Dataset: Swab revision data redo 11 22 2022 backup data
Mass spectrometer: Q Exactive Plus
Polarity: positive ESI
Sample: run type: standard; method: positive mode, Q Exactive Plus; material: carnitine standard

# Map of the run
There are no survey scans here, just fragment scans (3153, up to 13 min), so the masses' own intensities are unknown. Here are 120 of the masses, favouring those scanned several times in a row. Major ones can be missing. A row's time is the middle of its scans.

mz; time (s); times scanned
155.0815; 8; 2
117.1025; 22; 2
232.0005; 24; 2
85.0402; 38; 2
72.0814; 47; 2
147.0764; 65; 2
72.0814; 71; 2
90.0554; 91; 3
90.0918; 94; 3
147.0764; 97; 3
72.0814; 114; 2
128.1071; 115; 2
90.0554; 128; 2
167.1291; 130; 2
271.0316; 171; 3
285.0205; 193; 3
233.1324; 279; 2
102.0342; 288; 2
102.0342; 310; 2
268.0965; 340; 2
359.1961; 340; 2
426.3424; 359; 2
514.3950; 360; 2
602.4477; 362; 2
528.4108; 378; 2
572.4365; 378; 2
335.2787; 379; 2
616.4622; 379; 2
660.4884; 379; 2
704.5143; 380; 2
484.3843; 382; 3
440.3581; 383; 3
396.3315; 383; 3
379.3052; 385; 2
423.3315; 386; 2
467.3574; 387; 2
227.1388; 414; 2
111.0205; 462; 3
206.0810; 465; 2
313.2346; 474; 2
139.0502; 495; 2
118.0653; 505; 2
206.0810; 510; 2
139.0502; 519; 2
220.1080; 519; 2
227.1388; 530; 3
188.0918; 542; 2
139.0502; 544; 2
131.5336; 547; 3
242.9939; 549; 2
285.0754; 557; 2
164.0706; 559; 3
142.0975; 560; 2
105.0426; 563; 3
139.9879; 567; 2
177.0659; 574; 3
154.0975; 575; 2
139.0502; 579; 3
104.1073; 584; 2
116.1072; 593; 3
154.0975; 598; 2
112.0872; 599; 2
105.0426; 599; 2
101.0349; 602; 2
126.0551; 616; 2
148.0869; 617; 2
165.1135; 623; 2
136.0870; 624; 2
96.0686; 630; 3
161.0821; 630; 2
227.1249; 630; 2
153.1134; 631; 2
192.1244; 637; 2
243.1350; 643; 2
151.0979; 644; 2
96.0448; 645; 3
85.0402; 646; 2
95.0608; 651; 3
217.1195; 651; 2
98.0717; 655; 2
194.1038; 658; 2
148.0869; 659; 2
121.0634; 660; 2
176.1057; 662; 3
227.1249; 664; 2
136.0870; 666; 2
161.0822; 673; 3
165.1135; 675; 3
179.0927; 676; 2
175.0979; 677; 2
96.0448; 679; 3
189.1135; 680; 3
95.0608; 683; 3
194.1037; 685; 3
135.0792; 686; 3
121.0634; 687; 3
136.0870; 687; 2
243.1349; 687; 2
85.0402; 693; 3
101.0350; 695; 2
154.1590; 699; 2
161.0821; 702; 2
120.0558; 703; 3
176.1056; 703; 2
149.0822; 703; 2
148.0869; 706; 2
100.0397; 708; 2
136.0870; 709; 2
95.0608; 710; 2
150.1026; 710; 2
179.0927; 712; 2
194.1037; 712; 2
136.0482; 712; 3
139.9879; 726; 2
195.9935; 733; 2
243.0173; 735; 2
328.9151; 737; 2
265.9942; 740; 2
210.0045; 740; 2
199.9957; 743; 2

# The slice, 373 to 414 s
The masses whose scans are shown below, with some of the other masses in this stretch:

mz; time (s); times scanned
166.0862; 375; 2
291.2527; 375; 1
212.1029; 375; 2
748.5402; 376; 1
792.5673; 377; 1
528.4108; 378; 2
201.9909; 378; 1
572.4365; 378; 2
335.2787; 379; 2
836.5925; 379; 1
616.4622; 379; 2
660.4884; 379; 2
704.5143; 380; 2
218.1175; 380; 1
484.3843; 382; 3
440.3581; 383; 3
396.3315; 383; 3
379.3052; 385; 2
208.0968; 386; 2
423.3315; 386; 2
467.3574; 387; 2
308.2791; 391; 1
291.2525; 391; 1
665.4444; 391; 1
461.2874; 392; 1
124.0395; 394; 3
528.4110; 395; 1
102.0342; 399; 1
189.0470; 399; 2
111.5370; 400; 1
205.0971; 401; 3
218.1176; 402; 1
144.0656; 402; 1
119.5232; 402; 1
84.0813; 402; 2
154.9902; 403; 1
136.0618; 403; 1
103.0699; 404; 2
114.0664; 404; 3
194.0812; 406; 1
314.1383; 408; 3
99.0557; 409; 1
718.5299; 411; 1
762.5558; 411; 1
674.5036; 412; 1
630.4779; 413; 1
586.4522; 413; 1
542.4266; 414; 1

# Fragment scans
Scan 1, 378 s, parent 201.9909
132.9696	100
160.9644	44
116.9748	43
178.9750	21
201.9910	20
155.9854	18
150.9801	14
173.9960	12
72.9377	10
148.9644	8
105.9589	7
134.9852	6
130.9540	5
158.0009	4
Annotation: Likely inorganic or metal-containing ion. Confidence 0.80.

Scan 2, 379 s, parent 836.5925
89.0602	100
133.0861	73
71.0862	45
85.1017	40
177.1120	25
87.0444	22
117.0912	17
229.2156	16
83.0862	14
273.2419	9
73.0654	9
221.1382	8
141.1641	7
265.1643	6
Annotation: C40H86NO16+; most likely C40H82O16 as [M+NH4]+. No structure assigned. Confidence 0.89. Class: Organooxygen compounds.
Peak formulas, by exact mass: 273.2419 C16H33O3+; 265.1643 C12H25O6+; 229.2156 C14H29O2+; 221.1382 C10H21O5+; 177.1120 C8H17O4+; 141.1641 C10H21+; 133.0861 C6H13O3+; 117.0912 C6H13O2+; 89.0602 C4H9O2+; 87.0444 C4H7O2+; 85.1017 C6H13+; 83.0862 C6H11+; 73.0654 C4H9O+; 71.0862 C5H11+
Chance of each structure for C40H82O16 [M+NH4]+: 48% CCCCCCCCCCOCCOCCOCCOCCOCCOCCOCCOCCOCCOCCOCCOCCOCCOCCOCCO; 52% none of these

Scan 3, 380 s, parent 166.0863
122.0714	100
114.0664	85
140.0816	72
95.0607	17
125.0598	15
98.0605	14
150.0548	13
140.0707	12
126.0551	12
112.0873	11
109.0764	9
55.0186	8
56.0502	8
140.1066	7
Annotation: Tentative composition C9H12NO2+.

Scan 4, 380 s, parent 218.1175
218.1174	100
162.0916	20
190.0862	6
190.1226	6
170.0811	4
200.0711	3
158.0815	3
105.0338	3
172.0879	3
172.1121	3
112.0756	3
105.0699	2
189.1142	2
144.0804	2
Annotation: The ion is C13H16NO2+. Confidence 0.99.
Peak formulas, by exact mass: 218.1174 precursor; 190.1226 C12H16NO+ (CO lost); 190.0862 C11H12NO2+ (C2H4 lost); 189.1142 C12H15NO+•; 172.1121 C12H14N+ (CH2O2 lost); 172.0879 C12H12O+•; 162.0916 C10H12NO+ (C3H4O lost); 144.0804 C10H10N+ (C3H6O2 lost); 112.0756 C6H10NO+ (C7H6O lost); 105.0699 C8H9+ (C5H7NO2 lost); 105.0338 C7H5O+ (C6H11NO lost)
Chance of each structure for C13H15NO2 [M+H]+: 36% O=Cc1cc2c3c(c1O)CCCN3CCC2; 64% none of these

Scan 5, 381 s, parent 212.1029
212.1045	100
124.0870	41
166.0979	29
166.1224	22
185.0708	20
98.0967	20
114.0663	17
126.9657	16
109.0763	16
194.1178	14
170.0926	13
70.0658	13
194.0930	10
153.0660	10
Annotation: C9H14N3O3+; most likely C9H13N3O3 as [M+H]+. No structure assigned. Confidence 0.97.
Peak formulas, by exact mass: 212.1045 precursor; 194.0930 C9H12N3O2+ (H2O lost); 170.0926 C7H12N3O2+ (C2H2O lost); 166.0979 C8H12N3O+ (CH2O2 lost); 153.0660 C7H9N2O2+ (C2H5NO lost); 124.0870 C6H10N3+ (C3H4O3 lost); 114.0663 C4H8N3O+ (C5H6O2 lost); 109.0763 C6H9N2+ (C3H5NO3 lost); 98.0967 C6H12N+ (C3H2N2O3 lost); 70.0658 C4H8N+ (C5H6N2O3 lost)

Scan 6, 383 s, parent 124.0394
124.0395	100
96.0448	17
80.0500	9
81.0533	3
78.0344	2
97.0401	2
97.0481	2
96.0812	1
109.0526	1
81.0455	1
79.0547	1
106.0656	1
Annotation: Likely nicotinic acid, O=C(O)c1cccnc1 (C6H5NO2, [M+H]+). Confidence 0.87.
Peak formulas, by exact mass: 124.0395 precursor; 96.0448 C5H6NO+ (CO lost); 80.0500 C5H6N+ (CO2 lost); 78.0344 C5H4N+ (CH2O2 lost)
Chance of each structure for C6H5NO2 [M+H]+: 87% nicotinic acid, O=C(O)c1cccnc1; 13% none of these

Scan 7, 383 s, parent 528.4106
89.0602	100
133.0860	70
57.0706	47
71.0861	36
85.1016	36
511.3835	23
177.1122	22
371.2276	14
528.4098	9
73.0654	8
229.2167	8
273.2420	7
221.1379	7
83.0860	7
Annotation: Likely CCCCCCCCCCOCCOCCOCCOCCOCCOCCOCCOCCO or a close isomer (C26H54O9, [M+NH4]+). Confidence 0.71. Class: Organooxygen compounds.
Peak formulas, by exact mass: 528.4098 precursor; 511.3835 C26H55O9+ (NH3 lost); 371.2276 C16H35O9+ (C10H23N lost); 273.2420 C16H33O3+; 229.2167 C14H29O2+; 221.1379 C10H21O5+; 177.1122 C8H17O4+; 133.0860 C6H13O3+; 89.0602 C4H9O2+; 85.1016 C6H13+; 83.0860 C6H11+; 73.0654 C4H9O+; 71.0861 C5H11+; 57.0706 C4H9+

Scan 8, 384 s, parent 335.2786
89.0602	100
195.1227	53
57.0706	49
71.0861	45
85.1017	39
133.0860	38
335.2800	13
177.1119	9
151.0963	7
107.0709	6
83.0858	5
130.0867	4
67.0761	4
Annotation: Tentatively 2-[2-[2-(2-decoxyethoxy)ethoxy]ethoxy]ethanol, CCCCCCCCCCOCCOCCOCCOCCO or a related isomer (C18H38O5, [M+H]+). Confidence 0.70. Class: Organooxygen compounds.
Peak formulas, by exact mass: 335.2800 precursor; 195.1227 C8H19O5+ (C10H20 lost); 151.0963 C6H15O4+ (C12H24O lost); 107.0709 C4H11O3+; 85.1017 C6H13+; 83.0858 C6H11+; 71.0861 C5H11+; 57.0706 C4H9+

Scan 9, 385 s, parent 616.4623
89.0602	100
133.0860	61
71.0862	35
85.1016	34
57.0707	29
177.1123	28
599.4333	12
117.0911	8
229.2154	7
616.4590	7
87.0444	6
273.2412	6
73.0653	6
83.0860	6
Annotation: Level 3: related to the [M+NH4]+ ion of Polidocanol, CCCCCCCCCCCCOCCOCCOCCOCCOCCOCCOCCOCCOCCO, with +O (+15.9949 Da). Ion C30H66NO11+, neutral C30H62O11. Suggests an extra oxygen (hydroxylated or oxidized form). Treat the relationship as a lead only.
Peak formulas, by exact mass: 616.4590 precursor; 177.1123 C8H17O4+; 133.0860 C6H13O3+; 117.0911 C6H13O2+; 89.0602 C4H9O2+; 87.0444 C4H7O2+; 85.1016 C6H13+; 83.0860 C6H11+; 73.0653 C4H9O+; 71.0862 C5H11+; 57.0707 C4H9+

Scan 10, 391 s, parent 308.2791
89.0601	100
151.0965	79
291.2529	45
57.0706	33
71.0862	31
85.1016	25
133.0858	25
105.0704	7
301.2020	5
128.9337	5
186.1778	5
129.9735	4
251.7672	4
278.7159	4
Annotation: C16H38NO4+; most likely C16H34O4 as [M+NH4]+. No structure assigned. Confidence 0.96.
Peak formulas, by exact mass: 291.2529 C16H35O4+ (NH3 lost); 151.0965 C6H15O4+ (C10H23N lost); 105.0704 C8H9+; 85.1016 C6H13+; 71.0862 C5H11+; 57.0706 C4H9+
Chance of each structure for C16H34O4 [M+NH4]+: 49% 2-[2-(2-decoxyethoxy)ethoxy]ethanol, CCCCCCCCCCOCCOCCOCCO; 14% 2-[2-[2-(8-methylnonoxy)ethoxy]ethoxy]ethanol, CC(C)CCCCCCCOCCOCCOCCO; 6% 2-[2-[2-(3-methylnonoxy)ethoxy]ethoxy]ethanol, CCCCCCC(C)CCOCCOCCOCCO; 4% 2-[2-[2-(7-methylnonoxy)ethoxy]ethoxy]ethanol, CCC(C)CCCCCCOCCOCCOCCO; 27% none of these

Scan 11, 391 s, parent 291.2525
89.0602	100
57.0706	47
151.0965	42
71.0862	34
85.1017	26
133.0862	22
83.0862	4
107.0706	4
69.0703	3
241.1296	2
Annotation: Appears at about the same time as scan 10, and the two masses fit one molecule, C16H34O4, as [M+NH4]+ there and [M+H]+ here. Tentatively 2-[2-(2-decoxyethoxy)ethoxy]ethanol, CCCCCCCCCCOCCOCCOCCO or a related isomer (C16H34O4, [M+H]+). Confidence 0.54.
Peak formulas, by exact mass: 151.0965 C6H15O4+ (C10H20 lost); 85.1017 C6H13+; 71.0862 C5H11+; 57.0706 C4H9+

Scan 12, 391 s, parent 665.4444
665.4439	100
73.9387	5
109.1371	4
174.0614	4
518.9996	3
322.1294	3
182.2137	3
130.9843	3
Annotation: The ion is C32H66NaO12+. This ion alone may not settle the call.

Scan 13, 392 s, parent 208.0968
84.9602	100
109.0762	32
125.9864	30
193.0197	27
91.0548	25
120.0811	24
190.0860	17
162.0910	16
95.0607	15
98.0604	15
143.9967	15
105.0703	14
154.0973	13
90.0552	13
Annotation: C11H14NO3+; most likely C11H13NO3 as [M+H]+. No structure assigned.

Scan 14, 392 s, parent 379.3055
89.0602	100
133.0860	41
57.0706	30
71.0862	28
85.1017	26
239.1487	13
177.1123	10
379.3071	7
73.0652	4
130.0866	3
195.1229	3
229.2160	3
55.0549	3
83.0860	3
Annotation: The ion is C20H43O6+. Confidence 1.00. Class: Organooxygen compounds.
Peak formulas, by exact mass: 379.3071 precursor; 239.1487 C10H23O6+ (C10H20 lost); 177.1123 C8H17O4+; 133.0860 C6H13O3+; 89.0602 C4H9O2+; 85.1017 C6H13+; 73.0652 C4H9O+; 71.0862 C5H11+; 57.0706 C4H9+

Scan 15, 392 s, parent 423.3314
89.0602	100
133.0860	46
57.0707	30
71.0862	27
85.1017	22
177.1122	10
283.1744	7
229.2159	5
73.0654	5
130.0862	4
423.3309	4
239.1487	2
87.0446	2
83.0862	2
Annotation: Tentatively CCCCCCCCCCOCCOCCOCCOCCOCCOCCO or a related isomer (C22H46O7, [M+H]+). Confidence 0.60. Class: Organooxygen compounds.
Peak formulas, by exact mass: 423.3309 precursor; 283.1744 C12H27O7+ (C10H20 lost); 229.2159 C14H29O2+ (C8H18O5 lost); 177.1122 C8H17O4+; 133.0860 C6H13O3+; 89.0602 C4H9O2+; 85.1017 C6H13+; 73.0654 C4H9O+; 71.0862 C5H11+; 57.0707 C4H9+

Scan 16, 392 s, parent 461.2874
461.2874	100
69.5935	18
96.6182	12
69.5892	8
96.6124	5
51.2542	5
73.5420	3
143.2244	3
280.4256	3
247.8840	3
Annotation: The ion is C22H46KO7+. This ion alone may not settle the call.

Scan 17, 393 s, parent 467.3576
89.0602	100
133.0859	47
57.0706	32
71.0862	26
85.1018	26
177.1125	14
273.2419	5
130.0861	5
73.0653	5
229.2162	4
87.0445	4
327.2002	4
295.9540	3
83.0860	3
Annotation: Tentatively CCCCCCCCCCOCCOCCOCCOCCOCCOCCOCCO or a related isomer (C24H50O8, [M+H]+). Confidence 0.56. Class: Organooxygen compounds.
Peak formulas, by exact mass: 273.2419 C16H33O3+ (C8H18O5 lost); 229.2162 C14H29O2+; 177.1125 C8H17O4+; 133.0859 C6H13O3+; 89.0602 C4H9O2+; 87.0445 C4H7O2+; 85.1018 C6H13+; 73.0653 C4H9O+; 71.0862 C5H11+; 57.0706 C4H9+

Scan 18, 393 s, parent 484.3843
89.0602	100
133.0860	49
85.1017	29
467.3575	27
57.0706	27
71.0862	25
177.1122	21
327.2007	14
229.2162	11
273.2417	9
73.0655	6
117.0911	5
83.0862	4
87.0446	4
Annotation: Appears at about the same time as scan 17, and the two masses fit one molecule, C24H50O8, as [M+H]+ there and [M+NH4]+ here. Tentatively CCCCCCCCCCOCCOCCOCCOCCOCCOCCOCCO or a related isomer (C24H50O8, [M+NH4]+). Confidence 0.68. Class: Organooxygen compounds.
Peak formulas, by exact mass: 467.3575 C24H51O8+ (NH3 lost); 327.2007 C14H31O8+ (C10H23N lost); 229.2162 C14H29O2+; 177.1122 C8H17O4+; 133.0860 C6H13O3+; 117.0911 C6H13O2+; 89.0602 C4H9O2+; 85.1017 C6H13+; 73.0655 C4H9O+; 71.0862 C5H11+; 57.0706 C4H9+

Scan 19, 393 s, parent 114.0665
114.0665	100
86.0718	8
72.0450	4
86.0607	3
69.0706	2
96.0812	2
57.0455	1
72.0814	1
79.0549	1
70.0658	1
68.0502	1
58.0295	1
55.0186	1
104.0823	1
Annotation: Tentatively Creatinine, CN1CC(=O)NC1=N or a related isomer (C4H7N3O, [M+H]+). Confidence 0.51.
Peak formulas, by exact mass: 114.0665 precursor; 86.0718 C3H8N3+ (CO lost); 72.0450 C3H6NO+ (CH2N2 lost); 58.0295 C2H4NO+ (C2H4N2 lost); 57.0455 C2H5N2+ (C2H3NO lost); 55.0186 C3H3O+ (CH5N3 lost)
Chance of each structure: 25% Creatinine, CN1CC(=O)NC1=N as [M+H]+; 7% Creatine, CN(CC(=O)O)C(=N)N as [M+H-H2O]+; 68% none of these

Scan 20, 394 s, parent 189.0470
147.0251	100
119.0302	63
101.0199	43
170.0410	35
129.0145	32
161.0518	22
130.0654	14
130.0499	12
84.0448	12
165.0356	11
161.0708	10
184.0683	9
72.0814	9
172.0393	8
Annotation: Mass differences fit CO to 161.0518. Low-mass fragments fit 130.0654 C9H8N+, 130.0499 C5H8NO3+. Formula: undetermined. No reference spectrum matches.

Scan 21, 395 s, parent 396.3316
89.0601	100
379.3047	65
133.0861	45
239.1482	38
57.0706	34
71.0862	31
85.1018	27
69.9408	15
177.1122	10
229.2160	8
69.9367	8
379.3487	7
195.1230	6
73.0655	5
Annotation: Tentatively 2-[2-[2-[2-(2-decoxyethoxy)ethoxy]ethoxy]ethoxy]ethanol, CCCCCCCCCCOCCOCCOCCOCCOCCO or a related isomer (C20H42O6, [M+NH4]+). Confidence 0.52. Class: Organooxygen compounds.
Peak formulas, by exact mass: 379.3047 C20H43O6+ (NH3 lost); 239.1482 C10H23O6+ (C10H23N lost); 195.1230 C8H19O5+; 177.1122 C8H17O4+; 133.0861 C6H13O3+; 89.0601 C4H9O2+; 85.1018 C6H13+; 73.0655 C4H9O+; 71.0862 C5H11+; 57.0706 C4H9+

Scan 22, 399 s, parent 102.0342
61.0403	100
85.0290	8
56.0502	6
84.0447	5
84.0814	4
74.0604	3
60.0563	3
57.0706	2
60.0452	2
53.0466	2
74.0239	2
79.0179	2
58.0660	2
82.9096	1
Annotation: Formula: undetermined. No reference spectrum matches.

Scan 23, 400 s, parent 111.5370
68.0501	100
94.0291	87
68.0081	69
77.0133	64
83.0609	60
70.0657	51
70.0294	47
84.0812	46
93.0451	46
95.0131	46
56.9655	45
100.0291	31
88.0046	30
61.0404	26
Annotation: Formula: undetermined. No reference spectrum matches.

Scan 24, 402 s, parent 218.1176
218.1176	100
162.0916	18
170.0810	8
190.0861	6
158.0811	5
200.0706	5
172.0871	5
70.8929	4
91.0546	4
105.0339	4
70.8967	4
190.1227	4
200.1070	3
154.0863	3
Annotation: The ion is C13H16NO2+. Confidence 0.96.
Peak formulas, by exact mass: 218.1176 precursor; 200.1070 C13H14NO+ (H2O lost); 190.1227 C12H16NO+ (CO lost); 190.0861 C11H12NO2+ (C2H4 lost); 162.0916 C10H12NO+ (C3H4O lost); 154.0863 C8H12NO2+ (C5H4 lost); 105.0339 C7H5O+ (C6H11NO lost); 91.0546 C7H7+ (C6H9NO2 lost)
Chance of each structure for C13H15NO2 [M+H]+: 35% O=Cc1cc2c3c(c1O)CCCN3CCC2; 7% 2-[(4-hydroxy-2-methylphenyl)iminomethyl]cyclopentan-1-one, Cc1cc(O)ccc1N=CC1CCCC1=O; 58% none of these

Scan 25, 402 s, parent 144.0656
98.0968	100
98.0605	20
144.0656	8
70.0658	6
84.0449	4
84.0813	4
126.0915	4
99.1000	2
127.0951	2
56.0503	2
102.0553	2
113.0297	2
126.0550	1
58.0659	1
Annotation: C6H10NO3+; most likely C6H9NO3 as [M+H]+. No structure assigned. Some main peaks are unassigned, so the spectrum may be mixed.

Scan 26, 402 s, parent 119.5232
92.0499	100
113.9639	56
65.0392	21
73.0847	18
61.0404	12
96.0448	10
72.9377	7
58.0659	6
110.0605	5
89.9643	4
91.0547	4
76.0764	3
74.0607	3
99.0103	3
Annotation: Formula: undetermined. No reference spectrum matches.

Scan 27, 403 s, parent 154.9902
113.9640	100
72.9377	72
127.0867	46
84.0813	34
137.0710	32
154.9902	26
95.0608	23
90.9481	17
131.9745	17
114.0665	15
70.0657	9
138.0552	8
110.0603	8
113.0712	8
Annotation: Likely iron adduct ion: FeC4H7N2O+. Confidence 0.90.

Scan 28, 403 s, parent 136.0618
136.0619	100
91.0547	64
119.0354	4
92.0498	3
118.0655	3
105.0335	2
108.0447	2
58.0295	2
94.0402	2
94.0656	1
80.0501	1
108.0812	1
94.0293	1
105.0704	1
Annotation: The ion is C5H6N5+.

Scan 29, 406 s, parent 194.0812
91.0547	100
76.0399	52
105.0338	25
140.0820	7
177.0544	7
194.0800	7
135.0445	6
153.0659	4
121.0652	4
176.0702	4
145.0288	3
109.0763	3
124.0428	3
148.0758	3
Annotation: Tentatively Phenylacetylglycine, O=C(O)CNC(=O)Cc1ccccc1 or a related isomer (C10H11NO3, [M+H]+). Confidence 0.52.
Peak formulas, by exact mass: 194.0800 precursor; 177.0544 C10H9O3+ (NH3 lost); 135.0445 C8H7O2+ (C2H5NO lost); 105.0338 C7H5O+ (C3H7NO2 lost); 91.0547 C7H7+ (C3H5NO3 lost); 76.0399 C2H6NO2+ (C8H6O lost)
Chance of each structure for C10H11NO3 [M+H]+: 36% Phenylacetylglycine, O=C(O)CNC(=O)Cc1ccccc1; 64% none of these

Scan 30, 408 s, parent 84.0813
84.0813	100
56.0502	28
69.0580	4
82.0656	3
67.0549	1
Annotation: C5H10N+; most likely C5H9N as [M+H]+. No structure assigned. Confidence 0.73.
Peak formulas, by exact mass: 84.0813 precursor; 56.0502 C3H6N+ (C2H4 lost)
Chance of each structure for C5H9N [M+H]+: 13% Pentanenitrile, CCCCC#N; 4% N-ethylcyclopropen-1-amine, CCNC1=CC1; 83% none of these

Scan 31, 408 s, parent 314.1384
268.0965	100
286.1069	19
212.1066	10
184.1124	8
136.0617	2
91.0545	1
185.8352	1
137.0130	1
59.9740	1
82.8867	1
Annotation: Best structure, with high confidence: Coumarin 314, CCOC(=O)c1cc2cc3c4c(c2oc1=O)CCCN4CCC3 (C18H19NO4, [M+H]+). Confidence 0.90. Class: Coumarins and derivatives.
Peak formulas, by exact mass: 286.1069 C16H16NO4+ (C2H4 lost); 268.0965 C16H14NO3+ (C2H6O lost); 212.1066 C14H14NO+ (C4H6O3 lost); 184.1124 C13H14N+ (C5H6O4 lost)
Chance of each structure for C18H19NO4 [M+H]+: 90% Coumarin 314, CCOC(=O)c1cc2cc3c4c(c2oc1=O)CCCN4CCC3; 10% none of these

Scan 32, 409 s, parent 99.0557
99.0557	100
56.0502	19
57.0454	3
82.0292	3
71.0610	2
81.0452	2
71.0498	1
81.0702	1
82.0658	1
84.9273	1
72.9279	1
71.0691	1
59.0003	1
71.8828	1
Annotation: C4H7N2O+; most likely C4H6N2O as [M+H]+. No structure assigned. Confidence 0.95.
Peak formulas, by exact mass: 99.0557 precursor; 82.0292 C4H4NO+ (NH3 lost); 81.0452 C4H5N2+ (H2O lost); 71.0610 C3H7N2+ (CO lost); 57.0454 C2H5N2+ (C2H2O lost); 56.0502 C3H6N+ (HNCO lost)
Chance of each structure for C4H6N2O [M+H]+: 8% 4-iminopyrrolidin-2-one, N=C1CNC(=O)C1; 5% 3-methyl-1,4-dihydropyrazol-5-one, CC1=NNC(=O)C1; 3% 4-methylideneimidazolidin-2-one, C=C1CNC(=O)N1; 84% none of these

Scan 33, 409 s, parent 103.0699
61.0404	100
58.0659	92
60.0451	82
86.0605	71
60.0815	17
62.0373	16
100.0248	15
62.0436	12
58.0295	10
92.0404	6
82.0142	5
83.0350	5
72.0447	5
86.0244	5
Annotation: Formula: undetermined. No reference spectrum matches.

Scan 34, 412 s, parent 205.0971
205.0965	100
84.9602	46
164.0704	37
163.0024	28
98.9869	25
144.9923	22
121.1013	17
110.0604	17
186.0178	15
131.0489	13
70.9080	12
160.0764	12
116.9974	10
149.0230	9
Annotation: The ion is C11H13N2O2+.

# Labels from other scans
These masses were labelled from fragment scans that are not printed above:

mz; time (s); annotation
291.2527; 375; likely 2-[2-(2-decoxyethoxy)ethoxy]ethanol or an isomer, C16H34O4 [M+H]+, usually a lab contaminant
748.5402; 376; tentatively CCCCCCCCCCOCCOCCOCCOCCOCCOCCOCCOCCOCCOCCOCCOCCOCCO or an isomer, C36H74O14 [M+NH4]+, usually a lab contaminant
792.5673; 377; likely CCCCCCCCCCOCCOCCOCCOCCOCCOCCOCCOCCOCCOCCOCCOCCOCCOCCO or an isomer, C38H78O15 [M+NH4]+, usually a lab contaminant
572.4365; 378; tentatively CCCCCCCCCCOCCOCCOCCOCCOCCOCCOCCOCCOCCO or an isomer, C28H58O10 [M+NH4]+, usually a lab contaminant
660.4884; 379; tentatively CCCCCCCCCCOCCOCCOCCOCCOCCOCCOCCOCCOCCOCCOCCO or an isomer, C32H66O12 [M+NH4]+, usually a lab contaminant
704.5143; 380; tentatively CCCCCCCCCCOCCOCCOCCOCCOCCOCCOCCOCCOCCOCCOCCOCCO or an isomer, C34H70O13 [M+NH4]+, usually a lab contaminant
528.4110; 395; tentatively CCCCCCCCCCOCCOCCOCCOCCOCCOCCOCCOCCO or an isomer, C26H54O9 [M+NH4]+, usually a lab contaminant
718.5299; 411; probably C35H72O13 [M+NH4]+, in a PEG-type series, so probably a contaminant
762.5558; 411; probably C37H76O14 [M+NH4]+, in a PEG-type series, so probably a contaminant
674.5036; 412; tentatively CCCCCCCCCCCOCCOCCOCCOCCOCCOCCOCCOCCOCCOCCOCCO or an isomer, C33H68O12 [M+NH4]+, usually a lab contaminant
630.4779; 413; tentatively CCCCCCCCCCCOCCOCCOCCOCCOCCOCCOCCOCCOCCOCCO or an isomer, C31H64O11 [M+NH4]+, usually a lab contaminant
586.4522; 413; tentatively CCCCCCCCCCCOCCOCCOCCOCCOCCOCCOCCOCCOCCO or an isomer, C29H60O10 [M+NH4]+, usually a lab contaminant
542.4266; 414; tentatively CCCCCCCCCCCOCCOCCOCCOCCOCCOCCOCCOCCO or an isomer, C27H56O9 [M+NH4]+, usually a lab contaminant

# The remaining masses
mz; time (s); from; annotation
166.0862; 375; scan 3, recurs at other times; tentatively C9H12NO2+ (perhaps background, or a peak's tail)
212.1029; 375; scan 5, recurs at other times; probably C9H13N3O3 [M+H]+ (perhaps background, or a peak's tail)
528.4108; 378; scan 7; likely CCCCCCCCCCOCCOCCOCCOCCOCCOCCOCCOCCO or an isomer, C26H54O9 [M+NH4]+, usually a lab contaminant
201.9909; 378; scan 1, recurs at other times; probably an inorganic or metal-containing ion (perhaps background, or a peak's tail)
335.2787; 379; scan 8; tentatively 2-[2-[2-(2-decoxyethoxy)ethoxy]ethoxy]ethanol or an isomer, C18H38O5 [M+H]+, usually a lab contaminant
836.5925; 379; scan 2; probably C40H82O16 [M+NH4]+, in a PEG-type series, so probably a contaminant
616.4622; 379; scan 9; probably C30H62O11 [M+NH4]+, in a PEG-type series, so probably a contaminant
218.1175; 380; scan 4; C13H16NO2+
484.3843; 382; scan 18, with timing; probably [M+NH4]+ of the molecule that gives 467.3574 (tentatively CCCCCCCCCCOCCOCCOCCOCCOCCOCCOCCO or an isomer), usually a lab contaminant
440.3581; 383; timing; probably [M+NH4]+ of the molecule that gives 423.3315 (tentatively CCCCCCCCCCOCCOCCOCCOCCOCCOCCO or an isomer), usually a lab contaminant
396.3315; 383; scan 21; tentatively 2-[2-[2-[2-(2-decoxyethoxy)ethoxy]ethoxy]ethoxy]ethanol or an isomer, C20H42O6 [M+NH4]+, usually a lab contaminant
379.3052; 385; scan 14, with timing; probably [M+H]+ of the molecule that gives 396.3315 (C20H42O6), usually a lab contaminant
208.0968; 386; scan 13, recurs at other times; probably C11H13NO3 [M+H]+ (perhaps background, or a peak's tail)
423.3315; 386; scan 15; tentatively CCCCCCCCCCOCCOCCOCCOCCOCCOCCO or an isomer, C22H46O7 [M+H]+, usually a lab contaminant
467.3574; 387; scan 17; tentatively CCCCCCCCCCOCCOCCOCCOCCOCCOCCOCCO or an isomer, C24H50O8 [M+H]+, usually a lab contaminant
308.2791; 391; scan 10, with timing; probably [M+NH4]+ of the molecule that gives 291.2525 (tentatively 2-[2-(2-decoxyethoxy)ethoxy]ethanol or an isomer), usually a lab contaminant
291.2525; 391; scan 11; tentatively 2-[2-(2-decoxyethoxy)ethoxy]ethanol or an isomer, C16H34O4 [M+H]+, usually a lab contaminant
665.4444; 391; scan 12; probably C32H66NaO12+
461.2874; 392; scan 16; probably C22H46KO7+
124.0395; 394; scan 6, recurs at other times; likely nicotinic acid, C6H5NO2 [M+H]+ (perhaps background, or a peak's tail)
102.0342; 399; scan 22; unlabelled
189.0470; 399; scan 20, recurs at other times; unlabelled (perhaps background, or a peak's tail)
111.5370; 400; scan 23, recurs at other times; unlabelled (perhaps background, or a peak's tail)
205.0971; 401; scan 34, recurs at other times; probably C11H13N2O2+ (perhaps background, or a peak's tail)
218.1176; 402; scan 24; C13H16NO2+
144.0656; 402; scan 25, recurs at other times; probably C6H9NO3 [M+H]+ (the spectrum may be mixed) (perhaps background, or a peak's tail)
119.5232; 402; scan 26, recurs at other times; unlabelled (perhaps background, or a peak's tail)
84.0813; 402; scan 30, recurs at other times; probably C5H9N [M+H]+ (perhaps background, or a peak's tail)
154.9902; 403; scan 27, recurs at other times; probably an iron adduct ion (perhaps background, or a peak's tail)
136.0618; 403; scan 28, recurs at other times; probably C5H6N5+ (perhaps background, or a peak's tail)
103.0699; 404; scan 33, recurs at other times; unlabelled (perhaps background, or a peak's tail)
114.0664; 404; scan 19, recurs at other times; tentatively Creatinine or an isomer, C4H7N3O [M+H]+ (perhaps background, or a peak's tail)
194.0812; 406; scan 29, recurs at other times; tentatively Phenylacetylglycine or an isomer, C10H11NO3 [M+H]+ (perhaps background, or a peak's tail)
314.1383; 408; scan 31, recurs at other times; Coumarin 314, C18H19NO4 [M+H]+, usually a lab contaminant (perhaps background, or a peak's tail)
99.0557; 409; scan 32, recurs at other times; probably C4H6N2O [M+H]+ (perhaps background, or a peak's tail)

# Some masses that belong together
- At 383 s, 2 masses probably come from one molecule, tentatively 2-[2-[2-[2-(2-decoxyethoxy)ethoxy]ethoxy]ethoxy]ethanol or an isomer (C20H42O6), usually a lab contaminant: 396.3315 [M+NH4]+ and 379.3052 [M+H]+.
- At 386 s, 2 masses probably come from one molecule, tentatively CCCCCCCCCCOCCOCCOCCOCCOCCOCCO or an isomer (C22H46O7), usually a lab contaminant: 423.3315 [M+H]+ and 440.3581 [M+NH4]+.
- At 387 s, 2 masses probably come from one molecule, tentatively CCCCCCCCCCOCCOCCOCCOCCOCCOCCOCCO or an isomer (C24H50O8), usually a lab contaminant: 467.3574 [M+H]+ and 484.3843 [M+NH4]+.
- At 391 s, 2 masses probably come from one molecule, tentatively 2-[2-(2-decoxyethoxy)ethoxy]ethanol or an isomer (C16H34O4), usually a lab contaminant: 291.2525 [M+H]+ and 308.2791 [M+NH4]+.